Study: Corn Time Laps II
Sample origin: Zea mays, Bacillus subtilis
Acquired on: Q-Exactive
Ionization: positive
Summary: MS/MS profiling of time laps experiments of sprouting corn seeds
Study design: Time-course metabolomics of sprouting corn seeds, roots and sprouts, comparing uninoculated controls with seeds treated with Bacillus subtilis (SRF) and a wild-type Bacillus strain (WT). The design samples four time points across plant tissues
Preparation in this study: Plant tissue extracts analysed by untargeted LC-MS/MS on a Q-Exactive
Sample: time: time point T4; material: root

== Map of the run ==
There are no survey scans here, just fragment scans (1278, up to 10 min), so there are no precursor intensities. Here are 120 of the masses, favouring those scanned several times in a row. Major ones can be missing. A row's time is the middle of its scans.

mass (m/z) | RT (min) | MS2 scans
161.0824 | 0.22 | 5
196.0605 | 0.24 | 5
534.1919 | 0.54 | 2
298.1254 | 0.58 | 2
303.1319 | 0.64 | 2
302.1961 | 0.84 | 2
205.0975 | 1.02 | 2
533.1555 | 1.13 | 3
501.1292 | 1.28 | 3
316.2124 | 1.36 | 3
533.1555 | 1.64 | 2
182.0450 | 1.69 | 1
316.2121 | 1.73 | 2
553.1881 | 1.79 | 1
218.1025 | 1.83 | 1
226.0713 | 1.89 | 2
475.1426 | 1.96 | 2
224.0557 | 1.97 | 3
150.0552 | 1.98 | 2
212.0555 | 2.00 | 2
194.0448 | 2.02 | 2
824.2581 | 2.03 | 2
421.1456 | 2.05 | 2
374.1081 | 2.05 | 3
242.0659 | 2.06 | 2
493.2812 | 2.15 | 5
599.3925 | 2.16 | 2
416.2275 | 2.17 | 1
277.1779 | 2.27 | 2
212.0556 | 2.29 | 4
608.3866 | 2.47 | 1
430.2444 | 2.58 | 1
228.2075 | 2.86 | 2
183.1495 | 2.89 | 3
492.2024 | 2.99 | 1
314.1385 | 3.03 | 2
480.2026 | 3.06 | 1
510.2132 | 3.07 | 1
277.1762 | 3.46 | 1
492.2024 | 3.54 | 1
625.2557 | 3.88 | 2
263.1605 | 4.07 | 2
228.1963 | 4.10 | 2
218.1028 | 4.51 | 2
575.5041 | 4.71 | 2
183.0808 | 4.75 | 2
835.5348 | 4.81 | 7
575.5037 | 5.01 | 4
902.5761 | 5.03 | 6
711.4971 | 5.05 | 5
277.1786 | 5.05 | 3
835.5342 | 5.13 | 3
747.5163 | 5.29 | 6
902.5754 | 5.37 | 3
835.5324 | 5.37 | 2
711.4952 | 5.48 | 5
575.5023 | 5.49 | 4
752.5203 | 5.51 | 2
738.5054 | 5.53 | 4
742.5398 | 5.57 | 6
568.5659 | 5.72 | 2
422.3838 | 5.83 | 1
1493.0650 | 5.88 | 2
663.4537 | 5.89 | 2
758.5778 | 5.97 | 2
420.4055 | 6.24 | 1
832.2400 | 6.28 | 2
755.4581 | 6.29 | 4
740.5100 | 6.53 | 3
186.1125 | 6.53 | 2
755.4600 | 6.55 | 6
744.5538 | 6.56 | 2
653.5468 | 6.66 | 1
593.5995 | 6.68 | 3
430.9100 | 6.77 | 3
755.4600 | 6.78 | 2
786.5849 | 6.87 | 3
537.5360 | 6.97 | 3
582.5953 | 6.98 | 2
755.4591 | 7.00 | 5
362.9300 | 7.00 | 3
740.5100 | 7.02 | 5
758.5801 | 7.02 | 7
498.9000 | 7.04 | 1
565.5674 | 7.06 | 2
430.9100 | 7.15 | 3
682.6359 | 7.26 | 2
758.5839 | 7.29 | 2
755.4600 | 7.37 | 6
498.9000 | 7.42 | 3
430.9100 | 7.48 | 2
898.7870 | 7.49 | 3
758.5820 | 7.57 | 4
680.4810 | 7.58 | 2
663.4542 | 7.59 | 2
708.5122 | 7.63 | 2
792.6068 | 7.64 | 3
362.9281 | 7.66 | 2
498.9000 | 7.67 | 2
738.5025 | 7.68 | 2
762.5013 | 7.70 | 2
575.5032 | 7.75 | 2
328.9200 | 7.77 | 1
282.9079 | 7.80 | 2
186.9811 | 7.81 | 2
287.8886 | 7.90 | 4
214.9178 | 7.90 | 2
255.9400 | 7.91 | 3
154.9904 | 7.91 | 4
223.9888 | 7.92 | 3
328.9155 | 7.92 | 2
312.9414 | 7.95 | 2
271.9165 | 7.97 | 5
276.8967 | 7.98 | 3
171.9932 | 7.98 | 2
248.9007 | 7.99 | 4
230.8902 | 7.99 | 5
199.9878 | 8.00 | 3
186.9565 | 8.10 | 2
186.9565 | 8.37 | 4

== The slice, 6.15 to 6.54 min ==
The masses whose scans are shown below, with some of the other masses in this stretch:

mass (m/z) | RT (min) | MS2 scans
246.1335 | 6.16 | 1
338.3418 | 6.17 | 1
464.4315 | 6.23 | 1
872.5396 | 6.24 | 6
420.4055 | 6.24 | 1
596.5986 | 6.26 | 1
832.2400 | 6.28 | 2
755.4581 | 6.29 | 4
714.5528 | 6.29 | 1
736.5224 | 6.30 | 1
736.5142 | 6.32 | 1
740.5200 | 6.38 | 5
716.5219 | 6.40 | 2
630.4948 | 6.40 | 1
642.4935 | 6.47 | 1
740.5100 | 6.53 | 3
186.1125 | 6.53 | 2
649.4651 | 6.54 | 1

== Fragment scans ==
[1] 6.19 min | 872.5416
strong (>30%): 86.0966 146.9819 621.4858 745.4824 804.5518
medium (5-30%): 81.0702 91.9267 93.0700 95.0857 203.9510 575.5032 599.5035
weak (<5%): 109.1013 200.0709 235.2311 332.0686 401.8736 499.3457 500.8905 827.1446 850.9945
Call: By mass alone: 95.0857 C7H11+, 93.0700 C7H9+, 86.0966 C5H12N+, 81.0702 C6H9+. Formula: undetermined. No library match.

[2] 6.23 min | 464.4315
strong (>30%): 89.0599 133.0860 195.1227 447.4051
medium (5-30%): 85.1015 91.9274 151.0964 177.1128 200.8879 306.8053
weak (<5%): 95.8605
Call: Tentatively 2-[2-[2-(2-octadecoxyethoxy)ethoxy]ethoxy]ethanol, CCCCCCCCCCCCCCCCCCOCCOCCOCCOCCO or a related isomer (C26H54O5, [M+NH4]+). (p = 0.68). Likely class: Organooxygen compounds.
Fragment ions: 447.4051 C26H55O5+ (NH3 lost); 195.1227 C8H19O5+; 151.0964 C6H15O4+; 85.1015 C6H13+

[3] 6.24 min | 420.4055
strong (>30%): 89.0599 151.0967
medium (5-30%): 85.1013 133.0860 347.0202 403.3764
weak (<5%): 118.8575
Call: Tentatively 2-[2-(2-octadecoxyethoxy)ethoxy]ethanol, CCCCCCCCCCCCCCCCCCOCCOCCOCCO or a related isomer (C24H50O4, [M+NH4]+). (p = 0.65). Likely class: Organooxygen compounds.
Fragment ions: 151.0967 C6H15O4+; 85.1013 C6H13+

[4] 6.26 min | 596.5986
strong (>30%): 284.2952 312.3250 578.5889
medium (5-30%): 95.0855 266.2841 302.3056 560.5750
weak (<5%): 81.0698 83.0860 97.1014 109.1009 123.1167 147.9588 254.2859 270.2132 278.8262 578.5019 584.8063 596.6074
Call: Cer 38:0;O2, C38H77NO3, [M+H]+ (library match). Only the total of carbons and double bonds is known.
Fragment ions: 578.5889 C38H76NO2+ (H2O lost); 560.5750 C38H74NO+ (2 H2O lost); 312.3250 C20H42NO+; 302.3056 C18H40NO2+; 284.2952 C18H38NO+; 266.2841 C18H36N+; 123.1167 C9H15+; 109.1009 C8H13+; 97.1014 C7H13+; 95.0855 C7H11+

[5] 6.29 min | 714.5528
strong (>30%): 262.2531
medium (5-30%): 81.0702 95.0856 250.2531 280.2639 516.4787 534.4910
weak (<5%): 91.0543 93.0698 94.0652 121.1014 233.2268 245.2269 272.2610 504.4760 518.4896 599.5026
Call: A weak lead: HexCer 34:2;O3, C40H75NO9, [M+H]+. (p = 0.62).
Fragment ions: 534.4910 C34H64NO3+ (C6H12O6 lost); 516.4787 C34H62NO2+ (C6H14O7 lost); 280.2639 C18H34NO+; 262.2531 C18H32N+; 250.2531 C17H32N+; 95.0856 C7H11+; 81.0702 C6H9+

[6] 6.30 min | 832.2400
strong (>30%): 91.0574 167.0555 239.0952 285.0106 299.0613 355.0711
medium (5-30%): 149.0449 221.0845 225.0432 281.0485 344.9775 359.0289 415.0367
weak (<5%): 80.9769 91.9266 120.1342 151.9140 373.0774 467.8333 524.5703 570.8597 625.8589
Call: Reads as siloxane background ion. (p = 0.95)

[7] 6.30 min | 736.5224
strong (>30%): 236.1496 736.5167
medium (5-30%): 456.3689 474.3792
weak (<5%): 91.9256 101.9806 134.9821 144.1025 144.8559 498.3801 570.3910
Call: By mass alone: 144.1025 C7H14NO2+. Candidate ion formulas, none certain: C40H76NNaO7P+ 0.12. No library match.

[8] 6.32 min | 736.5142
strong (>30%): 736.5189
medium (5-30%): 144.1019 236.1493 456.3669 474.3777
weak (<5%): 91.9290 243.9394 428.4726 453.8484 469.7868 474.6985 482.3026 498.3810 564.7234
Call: Lipid: DGTS 35:9 (C45H69NO7, [M+H]+). Sum composition; the individual chains are not resolved.
Fragment ions: 736.5189 C45H70NO7+ (precursor); 498.3810 C28H52NO6+; 474.3777 C26H52NO6+; 456.3669 C26H50NO5+; 236.1493 C10H22NO5+; 144.1019 C7H14NO2+

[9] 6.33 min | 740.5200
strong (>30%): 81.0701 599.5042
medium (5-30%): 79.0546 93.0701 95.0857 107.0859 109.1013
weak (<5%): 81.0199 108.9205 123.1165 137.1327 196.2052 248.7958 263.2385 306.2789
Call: Fragments are those of a phosphatidylethanolamine. Mass fits PE 36:4, C41H74NO8P, as [M+H]+.
Fragment ions: 599.5042 C39H67O4+ (C2H8NO4P lost); 306.2789 C20H36NO+; 263.2385 C18H31O+; 123.1165 C9H15+; 109.1013 C8H13+; 107.0859 C8H11+; 95.0857 C7H11+; 93.0701 C7H9+; 81.0701 C6H9+; 79.0546 C6H7+

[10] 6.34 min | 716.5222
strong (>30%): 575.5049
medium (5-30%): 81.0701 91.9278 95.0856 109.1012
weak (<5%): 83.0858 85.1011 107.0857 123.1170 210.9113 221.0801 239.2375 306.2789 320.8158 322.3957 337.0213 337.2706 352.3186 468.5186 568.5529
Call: Lipid: PE 34:2 (C39H74NO8P, [M+H]+).
Fragment ions: 575.5049 C37H67O4+ (C2H8NO4P lost); 123.1170 C9H15+; 109.1012 C8H13+; 95.0856 C7H11+; 81.0701 C6H9+

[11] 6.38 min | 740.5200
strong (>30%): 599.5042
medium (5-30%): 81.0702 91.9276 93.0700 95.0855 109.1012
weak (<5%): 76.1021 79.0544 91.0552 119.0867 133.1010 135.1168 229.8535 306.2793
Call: Fragments are those of a phosphatidylethanolamine. Mass fits PE 36:4, C41H74NO8P, as [M+H]+. Only the total of carbons and double bonds is known.
Fragment ions: 599.5042 C39H67O4+ (C2H8NO4P lost); 135.1168 C10H15+; 109.1012 C8H13+; 95.0855 C7H11+; 93.0700 C7H9+; 81.0702 C6H9+

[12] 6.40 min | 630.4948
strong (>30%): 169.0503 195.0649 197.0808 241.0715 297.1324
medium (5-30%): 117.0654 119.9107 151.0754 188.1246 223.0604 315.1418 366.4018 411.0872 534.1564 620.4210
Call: Likely formula C35H64O8 ([M+NH4]+, ion C35H68NO8+). (p = 0.80).
Fragment ions: 297.1324 C15H21O6+; 241.0715 C11H13O6+; 223.0604 C11H11O5+; 197.0808 C10H13O4+; 195.0649 C10H11O4+; 169.0503 C8H9O4+; 151.0754 C9H11O2+

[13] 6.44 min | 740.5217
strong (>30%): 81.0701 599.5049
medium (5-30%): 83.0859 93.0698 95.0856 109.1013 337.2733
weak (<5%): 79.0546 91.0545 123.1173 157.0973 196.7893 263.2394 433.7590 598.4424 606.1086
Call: Level 3: PE 36:4 | C41H74NO8P | [M+H]+.
Fragment ions: 599.5049 C39H67O4+ (C2H8NO4P lost); 598.4424 C30H65NO8P+ (C11H10 lost); 337.2733 C21H37O3+; 109.1013 C8H13+; 95.0856 C7H11+; 93.0698 C7H9+; 91.0545 C7H7+; 83.0859 C6H11+; 81.0701 C6H9+

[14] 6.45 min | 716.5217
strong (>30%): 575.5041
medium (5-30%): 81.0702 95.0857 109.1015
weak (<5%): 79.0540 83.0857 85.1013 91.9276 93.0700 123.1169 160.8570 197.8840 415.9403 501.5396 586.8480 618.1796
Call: [M+H]+ of PE 34:2, C39H74NO8P (rule-based lipid annotation).
Fragment ions: 575.5041 C37H67O4+ (C2H8NO4P lost); 123.1169 C9H15+; 109.1015 C8H13+; 95.0857 C7H11+; 81.0702 C6H9+

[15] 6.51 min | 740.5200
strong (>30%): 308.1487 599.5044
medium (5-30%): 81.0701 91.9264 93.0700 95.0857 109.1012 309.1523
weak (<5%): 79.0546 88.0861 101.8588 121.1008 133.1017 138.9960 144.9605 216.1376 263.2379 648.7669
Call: Level 3: PE 36:4 | C41H74NO8P | [M+H]+.
Fragment ions: 599.5044 C39H67O4+ (C2H8NO4P lost); 309.1523 C23H19N+•; 308.1487 C16H22NO5+; 216.1376 C14H18NO+; 133.1017 C10H13+; 109.1012 C8H13+; 95.0857 C7H11+; 93.0700 C7H9+; 81.0701 C6H9+

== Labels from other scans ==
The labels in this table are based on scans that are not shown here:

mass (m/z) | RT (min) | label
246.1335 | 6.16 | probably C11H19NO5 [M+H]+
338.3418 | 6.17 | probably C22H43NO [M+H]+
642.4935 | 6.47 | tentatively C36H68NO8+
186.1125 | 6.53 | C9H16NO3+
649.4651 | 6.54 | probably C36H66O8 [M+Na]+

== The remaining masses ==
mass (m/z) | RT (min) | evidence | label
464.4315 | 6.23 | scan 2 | tentatively 2-[2-[2-(2-octadecoxyethoxy)ethoxy]ethoxy]ethanol or an isomer, C26H54O5 [M+NH4]+, usually a lab contaminant
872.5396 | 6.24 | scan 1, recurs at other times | no label (perhaps background, or a peak's tail)
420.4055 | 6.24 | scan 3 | tentatively 2-[2-(2-octadecoxyethoxy)ethoxy]ethanol or an isomer, C24H50O4 [M+NH4]+, usually a lab contaminant
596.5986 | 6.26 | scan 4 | putatively Cer 38:0;O2, C38H77NO3 [M+H]+
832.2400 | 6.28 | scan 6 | probably a siloxane background ion
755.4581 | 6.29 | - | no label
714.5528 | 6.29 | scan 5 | tentatively HexCer 34:2;O3, C40H75NO9 [M+H]+
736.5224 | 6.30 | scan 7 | no label
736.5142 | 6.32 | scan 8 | DGTS 35:9, C45H69NO7 [M+H]+
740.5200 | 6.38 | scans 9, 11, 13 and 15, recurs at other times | PE 36:4, C41H74NO8P [M+H]+ (perhaps background, or a peak's tail)
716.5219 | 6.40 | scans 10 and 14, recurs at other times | PE 34:2, C39H74NO8P [M+H]+ (perhaps background, or a peak's tail)
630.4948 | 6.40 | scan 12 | probably C35H64O8 [M+NH4]+
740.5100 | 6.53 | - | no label